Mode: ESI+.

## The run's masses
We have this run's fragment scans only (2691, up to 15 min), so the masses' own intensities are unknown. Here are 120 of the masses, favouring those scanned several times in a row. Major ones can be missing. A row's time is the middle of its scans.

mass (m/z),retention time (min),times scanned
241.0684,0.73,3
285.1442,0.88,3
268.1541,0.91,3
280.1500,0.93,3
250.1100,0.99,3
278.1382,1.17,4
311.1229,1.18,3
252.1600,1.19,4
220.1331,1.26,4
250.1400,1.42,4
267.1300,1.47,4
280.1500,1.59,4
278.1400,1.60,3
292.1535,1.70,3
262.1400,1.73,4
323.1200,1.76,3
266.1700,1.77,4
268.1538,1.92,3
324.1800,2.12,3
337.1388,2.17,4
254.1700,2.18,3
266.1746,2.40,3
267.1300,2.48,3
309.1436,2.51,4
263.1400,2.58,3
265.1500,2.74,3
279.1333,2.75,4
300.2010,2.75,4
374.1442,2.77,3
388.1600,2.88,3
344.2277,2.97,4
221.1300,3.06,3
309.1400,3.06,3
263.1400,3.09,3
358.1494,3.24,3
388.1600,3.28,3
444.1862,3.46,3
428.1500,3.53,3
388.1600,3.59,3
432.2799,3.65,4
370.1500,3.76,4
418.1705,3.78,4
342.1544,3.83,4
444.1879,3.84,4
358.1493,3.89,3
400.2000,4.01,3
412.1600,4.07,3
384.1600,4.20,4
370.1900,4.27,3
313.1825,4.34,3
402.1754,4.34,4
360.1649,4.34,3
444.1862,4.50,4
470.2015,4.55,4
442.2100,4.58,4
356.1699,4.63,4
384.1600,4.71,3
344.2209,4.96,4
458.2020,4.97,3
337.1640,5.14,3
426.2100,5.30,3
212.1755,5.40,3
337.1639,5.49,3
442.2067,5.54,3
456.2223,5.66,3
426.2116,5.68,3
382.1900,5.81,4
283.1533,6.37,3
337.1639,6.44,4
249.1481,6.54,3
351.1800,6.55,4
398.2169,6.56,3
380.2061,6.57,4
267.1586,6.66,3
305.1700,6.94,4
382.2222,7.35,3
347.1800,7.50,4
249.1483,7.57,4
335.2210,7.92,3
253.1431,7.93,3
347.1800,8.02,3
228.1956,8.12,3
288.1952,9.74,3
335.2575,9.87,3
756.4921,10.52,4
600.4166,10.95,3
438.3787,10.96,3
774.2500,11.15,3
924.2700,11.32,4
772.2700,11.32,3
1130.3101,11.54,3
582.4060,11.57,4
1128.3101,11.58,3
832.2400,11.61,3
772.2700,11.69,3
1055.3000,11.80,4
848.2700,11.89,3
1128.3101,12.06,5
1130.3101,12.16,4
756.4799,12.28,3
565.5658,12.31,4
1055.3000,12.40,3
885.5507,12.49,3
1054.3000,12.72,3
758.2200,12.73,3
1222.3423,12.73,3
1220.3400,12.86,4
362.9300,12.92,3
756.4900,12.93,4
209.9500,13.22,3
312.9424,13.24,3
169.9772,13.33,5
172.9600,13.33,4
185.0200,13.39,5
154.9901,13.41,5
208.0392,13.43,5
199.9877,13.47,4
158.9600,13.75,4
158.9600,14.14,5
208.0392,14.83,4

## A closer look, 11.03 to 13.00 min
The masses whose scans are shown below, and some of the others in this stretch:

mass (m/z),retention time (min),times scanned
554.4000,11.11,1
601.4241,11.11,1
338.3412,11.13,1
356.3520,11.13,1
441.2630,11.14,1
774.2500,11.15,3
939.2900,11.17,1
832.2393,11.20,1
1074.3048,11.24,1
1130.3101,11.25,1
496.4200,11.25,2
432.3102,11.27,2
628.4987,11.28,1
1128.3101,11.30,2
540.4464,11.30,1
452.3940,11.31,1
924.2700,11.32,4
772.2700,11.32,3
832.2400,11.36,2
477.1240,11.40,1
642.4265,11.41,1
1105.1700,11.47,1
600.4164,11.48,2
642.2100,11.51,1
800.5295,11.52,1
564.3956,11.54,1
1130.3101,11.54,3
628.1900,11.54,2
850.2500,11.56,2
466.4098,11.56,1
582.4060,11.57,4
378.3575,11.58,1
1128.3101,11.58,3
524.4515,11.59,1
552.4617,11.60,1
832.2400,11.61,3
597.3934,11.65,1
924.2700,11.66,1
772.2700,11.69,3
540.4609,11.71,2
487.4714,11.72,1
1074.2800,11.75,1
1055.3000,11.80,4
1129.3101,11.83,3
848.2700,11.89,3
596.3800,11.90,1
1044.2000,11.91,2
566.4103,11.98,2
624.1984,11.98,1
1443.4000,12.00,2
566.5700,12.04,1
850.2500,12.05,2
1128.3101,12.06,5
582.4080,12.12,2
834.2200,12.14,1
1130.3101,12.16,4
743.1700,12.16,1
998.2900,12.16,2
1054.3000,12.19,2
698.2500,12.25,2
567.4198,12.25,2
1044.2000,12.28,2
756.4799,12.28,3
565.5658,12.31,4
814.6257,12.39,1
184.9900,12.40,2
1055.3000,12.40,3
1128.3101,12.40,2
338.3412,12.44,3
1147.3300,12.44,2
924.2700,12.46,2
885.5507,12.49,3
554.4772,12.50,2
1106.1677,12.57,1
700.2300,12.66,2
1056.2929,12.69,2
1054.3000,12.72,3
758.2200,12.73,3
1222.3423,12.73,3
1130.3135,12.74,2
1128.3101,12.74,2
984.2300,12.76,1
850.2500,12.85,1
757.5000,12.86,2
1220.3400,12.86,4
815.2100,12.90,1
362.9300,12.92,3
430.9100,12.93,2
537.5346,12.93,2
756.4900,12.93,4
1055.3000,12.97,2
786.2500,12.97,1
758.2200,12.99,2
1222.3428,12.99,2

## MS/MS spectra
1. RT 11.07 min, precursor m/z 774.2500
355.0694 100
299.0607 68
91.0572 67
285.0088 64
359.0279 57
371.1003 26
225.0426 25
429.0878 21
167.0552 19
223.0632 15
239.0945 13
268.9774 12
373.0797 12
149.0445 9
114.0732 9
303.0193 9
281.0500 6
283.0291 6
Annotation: Likely siloxane background ion. Estimated probability 0.95.

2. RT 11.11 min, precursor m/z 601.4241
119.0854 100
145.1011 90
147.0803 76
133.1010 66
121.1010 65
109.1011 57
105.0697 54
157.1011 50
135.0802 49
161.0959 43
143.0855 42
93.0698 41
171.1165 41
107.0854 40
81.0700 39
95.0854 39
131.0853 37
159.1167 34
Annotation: Ion formula C40H57O4+; adduct and structure open. Estimated probability 1.00.
Fragment ions:
171.1165: C13H15+
161.0959: C11H13O+
159.1167: C12H15+
157.1011: C12H13+
147.0803: C10H11O+
143.0855: C11H11+
135.0802: C9H11O+
131.0853: C10H11+
119.0854: C9H11+
109.1011: C8H13+
107.0854: C8H11+
105.0697: C8H9+
95.0854: C7H11+
93.0698: C7H9+
81.0700: C6H9+

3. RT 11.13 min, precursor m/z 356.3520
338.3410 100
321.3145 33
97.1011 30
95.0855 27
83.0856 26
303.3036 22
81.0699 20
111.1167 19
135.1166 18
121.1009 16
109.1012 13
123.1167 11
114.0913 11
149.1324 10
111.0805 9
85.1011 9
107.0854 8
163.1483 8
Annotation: Ion formula C22H46NO2+; adduct and structure open. Estimated probability 1.00.
Fragment ions:
338.3410: C22H44NO+ loss of H2O
321.3145: C22H41O+ loss of H2O + NH3
303.3036: C22H39+ loss of 2 H2O + NH3
163.1483: C12H19+
149.1324: C11H17+
135.1166: C10H15+
123.1167: C9H15+
114.0913: C6H12NO+
111.1167: C8H15+
111.0805: C7H11O+
109.1012: C8H13+
107.0854: C8H11+
97.1011: C7H13+
95.0855: C7H11+
85.1011: C6H13+
83.0856: C6H11+
81.0699: C6H9+

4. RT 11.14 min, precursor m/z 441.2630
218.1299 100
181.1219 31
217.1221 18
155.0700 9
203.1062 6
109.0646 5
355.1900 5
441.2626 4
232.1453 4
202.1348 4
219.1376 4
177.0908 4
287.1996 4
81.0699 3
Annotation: Ion formula C27H37O5+; adduct and structure open. Estimated probability 0.91.
Fragment ions:
441.2626: precursor
355.1900: C22H27O4+ loss of C5H10O
218.1299: C14H18O2+•
217.1221: C14H17O2+
203.1062: C13H15O2+
181.1219: C11H17O2+
155.0700: C8H11O3+
109.0646: C7H9O+

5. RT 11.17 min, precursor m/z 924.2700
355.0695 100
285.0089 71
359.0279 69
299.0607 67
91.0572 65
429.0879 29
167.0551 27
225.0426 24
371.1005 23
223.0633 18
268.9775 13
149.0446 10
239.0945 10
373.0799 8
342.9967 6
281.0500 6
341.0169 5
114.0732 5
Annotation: Likely siloxane background ion. Estimated probability 0.95.

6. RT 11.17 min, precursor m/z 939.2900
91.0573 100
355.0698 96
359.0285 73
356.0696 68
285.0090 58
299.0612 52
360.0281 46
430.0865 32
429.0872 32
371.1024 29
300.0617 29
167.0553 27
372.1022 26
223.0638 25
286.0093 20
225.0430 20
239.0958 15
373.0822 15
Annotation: Likely siloxane background ion. Estimated probability 0.95.

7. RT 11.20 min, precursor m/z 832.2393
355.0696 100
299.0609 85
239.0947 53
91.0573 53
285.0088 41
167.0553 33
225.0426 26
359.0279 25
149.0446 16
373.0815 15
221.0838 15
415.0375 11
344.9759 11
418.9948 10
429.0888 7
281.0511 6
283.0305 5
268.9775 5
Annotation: Likely siloxane background ion. Estimated probability 0.95.

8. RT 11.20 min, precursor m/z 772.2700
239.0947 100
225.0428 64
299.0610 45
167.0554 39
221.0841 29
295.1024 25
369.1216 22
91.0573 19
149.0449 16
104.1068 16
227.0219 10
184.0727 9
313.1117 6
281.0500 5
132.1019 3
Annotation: Likely siloxane background ion. Estimated probability 0.95.

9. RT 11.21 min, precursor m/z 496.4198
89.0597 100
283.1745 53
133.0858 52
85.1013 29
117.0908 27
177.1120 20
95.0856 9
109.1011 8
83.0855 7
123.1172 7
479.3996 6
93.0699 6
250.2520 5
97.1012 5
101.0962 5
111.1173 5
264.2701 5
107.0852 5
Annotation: [M+NH4]+ of C26H54O7; a weak lead is 3,6,9,12,15,18-Hexaoxadotriacontan-1-ol, CCCCCCCCCCCCCCOCCOCCOCCOCCOCCOCCO or something close to it. Estimated probability 0.56.
Fragment ions:
283.1745: C12H27O7+
250.2520: C17H32N+
123.1172: C9H15+
117.0908: C6H13O2+
111.1173: C8H15+
109.1011: C8H13+
107.0852: C8H11+
101.0962: C6H13O+
97.1012: C7H13+
95.0856: C7H11+
93.0699: C7H9+
85.1013: C6H13+
83.0855: C6H11+

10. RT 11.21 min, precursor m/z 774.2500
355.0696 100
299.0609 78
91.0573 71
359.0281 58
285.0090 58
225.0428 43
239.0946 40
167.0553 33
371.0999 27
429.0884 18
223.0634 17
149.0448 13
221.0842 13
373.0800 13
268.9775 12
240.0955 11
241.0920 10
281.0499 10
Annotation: Likely siloxane background ion. Estimated probability 0.95.

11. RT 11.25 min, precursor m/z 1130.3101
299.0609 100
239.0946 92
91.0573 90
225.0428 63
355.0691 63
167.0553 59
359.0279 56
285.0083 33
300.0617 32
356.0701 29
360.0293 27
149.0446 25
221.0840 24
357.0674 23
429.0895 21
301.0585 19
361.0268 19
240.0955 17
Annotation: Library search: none. Formula: undetermined. Fragments with one fitting formula: 149.0446 C5H9O5+.

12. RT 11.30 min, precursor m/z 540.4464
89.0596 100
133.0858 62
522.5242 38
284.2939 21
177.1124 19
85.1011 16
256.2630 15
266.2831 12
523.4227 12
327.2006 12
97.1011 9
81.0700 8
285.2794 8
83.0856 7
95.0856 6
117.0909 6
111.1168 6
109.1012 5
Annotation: Ion formula C28H62NO8+; adduct and structure open. Estimated probability 0.99.
Fragment ions:
327.2006: C14H31O8+
284.2939: C18H38NO+
266.2831: C18H36N+
256.2630: C16H34NO+
117.0909: C6H13O2+
111.1168: C8H15+
109.1012: C8H13+
97.1011: C7H13+
95.0856: C7H11+
85.1011: C6H13+
83.0856: C6H11+
81.0700: C6H9+

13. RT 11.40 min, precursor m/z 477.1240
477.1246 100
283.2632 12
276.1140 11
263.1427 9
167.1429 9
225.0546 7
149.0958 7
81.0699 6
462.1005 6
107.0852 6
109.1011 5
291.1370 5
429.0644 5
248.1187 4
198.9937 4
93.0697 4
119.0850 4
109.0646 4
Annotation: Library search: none. Formula: undetermined. Fragments with one fitting formula: 167.1429 C11H19O+, 149.0958 C10H13O+, 119.0850 C9H11+, 109.1011 C8H13+, 109.0646 C7H9O+, 107.0852 C8H11+, 93.0697 C7H9+, 81.0699 C6H9+.

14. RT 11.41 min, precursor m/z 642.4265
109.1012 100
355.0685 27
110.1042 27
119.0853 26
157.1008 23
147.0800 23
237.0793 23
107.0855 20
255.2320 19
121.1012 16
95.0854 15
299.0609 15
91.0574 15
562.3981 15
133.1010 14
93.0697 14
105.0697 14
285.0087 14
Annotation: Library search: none. Formula: undetermined. Fragments with one fitting formula: 157.1008 C12H13+, 119.0853 C9H11+, 109.1012 C8H13+, 107.0855 C8H11+, 105.0697 C8H9+, 95.0854 C7H11+, 93.0697 C7H9+.

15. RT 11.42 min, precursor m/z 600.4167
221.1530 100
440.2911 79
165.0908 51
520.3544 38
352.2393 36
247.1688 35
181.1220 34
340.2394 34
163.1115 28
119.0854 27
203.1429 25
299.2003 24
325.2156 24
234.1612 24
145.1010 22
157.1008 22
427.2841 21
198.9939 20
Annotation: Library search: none. Tentative formulas, best first: C36H59NO4P+, score 0.34. Fragments with one fitting formula: 165.0908 C10H13O2+, 163.1115 C11H15O+, 157.1008 C12H13+, 119.0854 C9H11+.

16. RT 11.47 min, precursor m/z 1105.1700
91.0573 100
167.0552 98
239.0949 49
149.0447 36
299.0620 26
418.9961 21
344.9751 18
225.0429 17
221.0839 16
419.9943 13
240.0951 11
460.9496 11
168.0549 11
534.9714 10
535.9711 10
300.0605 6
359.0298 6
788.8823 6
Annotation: Likely siloxane background ion. Estimated probability 0.95.

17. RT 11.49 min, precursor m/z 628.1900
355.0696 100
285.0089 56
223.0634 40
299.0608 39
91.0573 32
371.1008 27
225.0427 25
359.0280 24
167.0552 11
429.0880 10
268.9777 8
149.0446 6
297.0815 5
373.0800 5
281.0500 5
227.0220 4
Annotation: Likely siloxane background ion. Estimated probability 0.95.

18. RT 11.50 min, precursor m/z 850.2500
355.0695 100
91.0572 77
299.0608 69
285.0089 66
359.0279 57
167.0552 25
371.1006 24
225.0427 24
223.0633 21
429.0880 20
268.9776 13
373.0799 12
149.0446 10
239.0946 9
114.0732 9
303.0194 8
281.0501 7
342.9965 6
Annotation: Likely siloxane background ion. Estimated probability 0.95.

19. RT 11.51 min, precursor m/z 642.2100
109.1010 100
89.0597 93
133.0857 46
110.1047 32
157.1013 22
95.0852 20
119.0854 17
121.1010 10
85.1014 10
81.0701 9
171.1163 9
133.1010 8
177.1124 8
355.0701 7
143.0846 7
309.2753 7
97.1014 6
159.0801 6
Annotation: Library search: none. Formula: undetermined. Fragments with one fitting formula: 171.1163 C13H15+, 157.1013 C12H13+, 119.0854 C9H11+, 109.1010 C8H13+, 97.1014 C7H13+, 95.0852 C7H11+, 89.0597 C4H9O2+, 85.1014 C6H13+, 81.0701 C6H9+.

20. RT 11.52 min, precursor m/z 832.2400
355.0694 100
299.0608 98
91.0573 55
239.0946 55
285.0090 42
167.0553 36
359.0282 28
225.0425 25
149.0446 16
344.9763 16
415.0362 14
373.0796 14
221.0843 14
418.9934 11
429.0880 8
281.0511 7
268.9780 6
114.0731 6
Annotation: Likely siloxane background ion. Estimated probability 0.95.

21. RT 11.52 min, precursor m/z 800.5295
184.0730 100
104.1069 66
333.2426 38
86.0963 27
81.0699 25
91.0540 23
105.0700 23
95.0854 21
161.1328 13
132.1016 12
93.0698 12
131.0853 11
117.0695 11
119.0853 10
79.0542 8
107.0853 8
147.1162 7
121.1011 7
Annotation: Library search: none. Formula: undetermined. Fragments with one fitting formula: 147.1162 C11H15+, 132.1016 C6H14NO2+, 131.0853 C10H11+, 119.0853 C9H11+, 117.0695 C9H9+, 107.0853 C8H11+, 105.0700 C8H9+, 104.1069 C5H14NO+, 95.0854 C7H11+, 93.0698 C7H9+, 91.0540 C7H7+, 86.0963 C5H12N+, 81.0699 C6H9+, 79.0542 C6H7+.

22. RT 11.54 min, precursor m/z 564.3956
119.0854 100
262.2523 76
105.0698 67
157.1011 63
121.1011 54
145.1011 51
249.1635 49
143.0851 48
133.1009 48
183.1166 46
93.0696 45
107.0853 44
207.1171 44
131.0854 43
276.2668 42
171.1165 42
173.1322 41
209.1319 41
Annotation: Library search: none. Tentative formulas, best first: C36H55NO2P+, score 0.08. Fragments with one fitting formula: 173.1322 C13H17+, 171.1165 C13H15+, 157.1011 C12H13+, 143.0851 C11H11+, 131.0854 C10H11+, 119.0854 C9H11+, 107.0853 C8H11+, 105.0698 C8H9+, 93.0696 C7H9+.

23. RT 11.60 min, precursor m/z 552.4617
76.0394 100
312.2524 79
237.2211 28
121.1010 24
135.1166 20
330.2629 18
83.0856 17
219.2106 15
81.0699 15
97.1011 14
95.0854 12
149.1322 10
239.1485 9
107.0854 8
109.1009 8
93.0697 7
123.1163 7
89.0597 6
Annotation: Ion formula C33H62NO5+; adduct and structure open. Estimated probability 0.99.
Fragment ions:
330.2629: C18H36NO4+
312.2524: C18H34NO3+
237.2211: C16H29O+
219.2106: C16H27+
149.1322: C11H17+
135.1166: C10H15+
123.1163: C9H15+
109.1009: C8H13+
107.0854: C8H11+
97.1011: C7H13+
95.0854: C7H11+
93.0697: C7H9+
83.0856: C6H11+
81.0699: C6H9+
76.0394: C2H6NO2+

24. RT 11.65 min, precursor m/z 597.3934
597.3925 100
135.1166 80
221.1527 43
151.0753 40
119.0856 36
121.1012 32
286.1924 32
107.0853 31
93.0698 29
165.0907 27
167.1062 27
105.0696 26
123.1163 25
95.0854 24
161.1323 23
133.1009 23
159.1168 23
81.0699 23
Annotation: Best ion formula, uncertain: C40H53O4+. Estimated probability 0.86. Class: Prenol lipids.
Fragment ions:
597.3925: precursor
286.1924: C19H26O2+•
221.1527: C14H21O2+
167.1062: C10H15O2+
165.0907: C10H13O2+
161.1323: C12H17+
159.1168: C12H15+
151.0753: C9H11O2+
135.1166: C10H15+
123.1163: C9H15+
119.0856: C9H11+
107.0853: C8H11+
105.0696: C8H9+
95.0854: C7H11+
93.0698: C7H9+
81.0699: C6H9+

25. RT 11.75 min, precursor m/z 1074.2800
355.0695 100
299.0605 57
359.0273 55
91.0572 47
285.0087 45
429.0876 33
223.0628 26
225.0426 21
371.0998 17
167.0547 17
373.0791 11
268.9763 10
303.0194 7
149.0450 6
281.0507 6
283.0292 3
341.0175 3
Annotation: Likely siloxane background ion. Estimated probability 0.95.

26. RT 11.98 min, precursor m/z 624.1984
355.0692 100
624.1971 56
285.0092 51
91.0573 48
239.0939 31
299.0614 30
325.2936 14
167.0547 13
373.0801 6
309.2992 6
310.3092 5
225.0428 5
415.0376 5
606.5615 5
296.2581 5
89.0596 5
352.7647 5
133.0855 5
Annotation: Likely siloxane background ion. Estimated probability 0.95.

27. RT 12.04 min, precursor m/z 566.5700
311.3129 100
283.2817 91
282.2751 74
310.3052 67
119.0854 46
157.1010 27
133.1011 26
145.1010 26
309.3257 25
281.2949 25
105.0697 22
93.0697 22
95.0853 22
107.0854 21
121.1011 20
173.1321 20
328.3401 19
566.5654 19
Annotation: Ion formula C36H73N2O2+; adduct and structure open. The selected precursor is its M+1 isotope peak.

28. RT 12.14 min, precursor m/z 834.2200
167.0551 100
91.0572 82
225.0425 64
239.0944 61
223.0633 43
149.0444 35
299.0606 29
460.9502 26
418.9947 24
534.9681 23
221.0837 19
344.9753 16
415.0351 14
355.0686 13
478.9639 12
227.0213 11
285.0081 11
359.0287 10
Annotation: Likely siloxane background ion. Estimated probability 0.95.

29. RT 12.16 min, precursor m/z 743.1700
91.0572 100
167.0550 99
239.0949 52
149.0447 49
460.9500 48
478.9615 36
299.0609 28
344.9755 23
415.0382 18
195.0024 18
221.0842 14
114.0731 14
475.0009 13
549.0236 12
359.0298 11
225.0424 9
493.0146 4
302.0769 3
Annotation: Likely siloxane background ion. Estimated probability 0.95.

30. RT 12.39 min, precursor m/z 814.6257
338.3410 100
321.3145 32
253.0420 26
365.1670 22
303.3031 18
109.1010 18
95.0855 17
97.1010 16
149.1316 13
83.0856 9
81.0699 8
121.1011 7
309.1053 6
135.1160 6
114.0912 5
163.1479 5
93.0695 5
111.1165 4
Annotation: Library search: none. Formula: undetermined. Fragments with one fitting formula: 163.1479 C12H19+, 114.0912 C6H12NO+, 109.1010 C8H13+, 97.1010 C7H13+, 95.0855 C7H11+, 83.0856 C6H11+, 81.0699 C6H9+.

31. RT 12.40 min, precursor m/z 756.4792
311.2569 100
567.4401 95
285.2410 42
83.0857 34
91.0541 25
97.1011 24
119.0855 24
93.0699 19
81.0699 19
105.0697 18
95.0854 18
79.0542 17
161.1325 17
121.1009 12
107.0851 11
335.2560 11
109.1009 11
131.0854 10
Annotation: Level 3: PG 34:6 | C40H67O10P | [M+NH4]+.
Fragment ions:
567.4401: C37H59O4+
311.2569: C19H35O3+
285.2410: C17H33O3+
161.1325: C12H17+
131.0854: C10H11+
119.0855: C9H11+
109.1009: C8H13+
107.0851: C8H11+
105.0697: C8H9+
97.1011: C7H13+
95.0854: C7H11+
93.0699: C7H9+
91.0541: C7H7+
83.0857: C6H11+
81.0699: C6H9+
79.0542: C6H7+

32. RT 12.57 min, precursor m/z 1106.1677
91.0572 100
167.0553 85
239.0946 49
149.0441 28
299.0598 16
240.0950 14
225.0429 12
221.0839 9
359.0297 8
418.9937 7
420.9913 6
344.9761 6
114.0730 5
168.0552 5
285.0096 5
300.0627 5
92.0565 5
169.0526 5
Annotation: Likely siloxane background ion. Estimated probability 0.95.

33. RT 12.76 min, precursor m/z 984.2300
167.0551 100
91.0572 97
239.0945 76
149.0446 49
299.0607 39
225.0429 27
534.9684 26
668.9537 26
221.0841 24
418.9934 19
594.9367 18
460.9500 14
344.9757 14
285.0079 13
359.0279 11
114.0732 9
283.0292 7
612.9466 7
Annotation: Likely siloxane background ion. Estimated probability 0.95.

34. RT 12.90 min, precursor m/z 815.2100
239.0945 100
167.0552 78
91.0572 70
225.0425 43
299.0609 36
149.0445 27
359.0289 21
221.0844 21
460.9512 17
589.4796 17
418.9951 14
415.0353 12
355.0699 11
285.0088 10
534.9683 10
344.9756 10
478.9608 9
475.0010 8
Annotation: Likely siloxane background ion. Estimated probability 0.95.

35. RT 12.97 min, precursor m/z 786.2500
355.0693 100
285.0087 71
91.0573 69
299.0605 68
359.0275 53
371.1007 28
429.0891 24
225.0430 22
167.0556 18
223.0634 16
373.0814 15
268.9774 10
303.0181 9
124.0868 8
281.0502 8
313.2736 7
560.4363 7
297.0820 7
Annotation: Likely siloxane background ion. Estimated probability 0.95.

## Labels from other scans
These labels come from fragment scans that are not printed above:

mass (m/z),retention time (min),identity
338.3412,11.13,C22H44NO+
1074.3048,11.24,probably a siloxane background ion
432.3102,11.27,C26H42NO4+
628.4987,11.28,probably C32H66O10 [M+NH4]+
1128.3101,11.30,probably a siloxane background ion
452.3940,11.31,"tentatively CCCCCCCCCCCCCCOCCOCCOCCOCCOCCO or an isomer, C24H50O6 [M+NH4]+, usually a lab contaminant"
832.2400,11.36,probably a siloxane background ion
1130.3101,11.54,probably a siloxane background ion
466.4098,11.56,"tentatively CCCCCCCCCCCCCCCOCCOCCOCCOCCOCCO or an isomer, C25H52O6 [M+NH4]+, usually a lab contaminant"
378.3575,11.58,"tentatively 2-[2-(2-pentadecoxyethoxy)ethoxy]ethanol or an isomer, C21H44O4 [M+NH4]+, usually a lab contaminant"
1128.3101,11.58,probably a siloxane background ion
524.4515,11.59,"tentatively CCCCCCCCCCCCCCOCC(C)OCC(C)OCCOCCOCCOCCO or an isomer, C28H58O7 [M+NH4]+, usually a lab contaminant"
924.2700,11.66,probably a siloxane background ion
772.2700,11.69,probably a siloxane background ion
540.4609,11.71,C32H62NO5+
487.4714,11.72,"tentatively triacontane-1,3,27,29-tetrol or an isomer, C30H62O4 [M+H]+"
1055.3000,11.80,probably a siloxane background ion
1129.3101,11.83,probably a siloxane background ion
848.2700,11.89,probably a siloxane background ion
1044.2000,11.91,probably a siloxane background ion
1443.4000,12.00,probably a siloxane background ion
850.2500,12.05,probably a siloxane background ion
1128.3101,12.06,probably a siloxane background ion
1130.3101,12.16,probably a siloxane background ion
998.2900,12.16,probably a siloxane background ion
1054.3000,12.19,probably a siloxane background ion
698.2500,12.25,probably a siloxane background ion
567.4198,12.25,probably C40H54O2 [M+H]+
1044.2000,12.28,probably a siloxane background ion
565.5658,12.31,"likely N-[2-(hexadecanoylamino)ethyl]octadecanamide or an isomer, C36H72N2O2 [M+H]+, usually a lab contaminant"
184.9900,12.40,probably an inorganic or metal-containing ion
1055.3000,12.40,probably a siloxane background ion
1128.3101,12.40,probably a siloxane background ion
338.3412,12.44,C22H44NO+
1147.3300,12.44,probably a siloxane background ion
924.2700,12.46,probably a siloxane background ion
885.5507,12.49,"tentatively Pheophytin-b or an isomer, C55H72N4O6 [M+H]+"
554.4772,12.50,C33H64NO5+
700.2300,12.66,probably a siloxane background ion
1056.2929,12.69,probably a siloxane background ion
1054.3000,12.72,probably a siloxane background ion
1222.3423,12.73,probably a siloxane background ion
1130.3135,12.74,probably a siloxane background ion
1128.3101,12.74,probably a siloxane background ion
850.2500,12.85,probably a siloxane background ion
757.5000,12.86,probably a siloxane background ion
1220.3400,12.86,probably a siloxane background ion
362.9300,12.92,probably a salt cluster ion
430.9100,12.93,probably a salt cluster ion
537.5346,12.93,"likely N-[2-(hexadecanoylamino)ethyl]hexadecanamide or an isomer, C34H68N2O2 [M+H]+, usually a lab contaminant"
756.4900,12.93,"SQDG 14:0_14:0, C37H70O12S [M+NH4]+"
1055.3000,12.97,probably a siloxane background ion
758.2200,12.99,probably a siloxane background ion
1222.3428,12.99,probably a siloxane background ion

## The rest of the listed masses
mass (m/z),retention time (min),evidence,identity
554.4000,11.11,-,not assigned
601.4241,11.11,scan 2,C40H57O4+
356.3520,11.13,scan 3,C22H46NO2+
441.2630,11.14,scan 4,C27H37O5+
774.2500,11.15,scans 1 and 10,probably a siloxane background ion
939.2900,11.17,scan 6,probably a siloxane background ion
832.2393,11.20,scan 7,probably a siloxane background ion
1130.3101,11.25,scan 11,not assigned
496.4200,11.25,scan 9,"tentatively 3,6,9,12,15,18-Hexaoxadotriacontan-1-ol or an isomer, C26H54O7 [M+NH4]+, usually a lab contaminant"
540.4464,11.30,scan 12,"C28H62NO8+, in a PEG-type series, so probably a contaminant"
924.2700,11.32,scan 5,probably a siloxane background ion
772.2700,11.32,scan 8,probably a siloxane background ion
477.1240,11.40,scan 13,not assigned
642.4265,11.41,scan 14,not assigned
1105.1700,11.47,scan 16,probably a siloxane background ion
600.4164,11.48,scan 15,not assigned
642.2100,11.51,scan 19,not assigned
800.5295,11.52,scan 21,not assigned
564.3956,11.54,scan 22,not assigned
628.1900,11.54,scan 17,probably a siloxane background ion
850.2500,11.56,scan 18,probably a siloxane background ion
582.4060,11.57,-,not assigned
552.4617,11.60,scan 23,C33H62NO5+
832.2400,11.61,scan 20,probably a siloxane background ion
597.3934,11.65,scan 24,tentatively C40H53O4+
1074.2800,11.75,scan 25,probably a siloxane background ion
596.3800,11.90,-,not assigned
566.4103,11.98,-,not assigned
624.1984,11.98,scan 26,probably a siloxane background ion
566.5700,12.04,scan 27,perhaps an isotope peak of C36H73N2O2+
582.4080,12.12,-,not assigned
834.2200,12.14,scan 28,probably a siloxane background ion
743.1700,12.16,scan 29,probably a siloxane background ion
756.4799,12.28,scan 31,"PG 34:6 or its isomer BMP, C40H67O10P [M+NH4]+"
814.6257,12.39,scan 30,not assigned
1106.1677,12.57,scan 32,probably a siloxane background ion
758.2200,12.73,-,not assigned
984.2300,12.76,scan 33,probably a siloxane background ion
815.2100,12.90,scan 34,probably a siloxane background ion
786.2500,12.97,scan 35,probably a siloxane background ion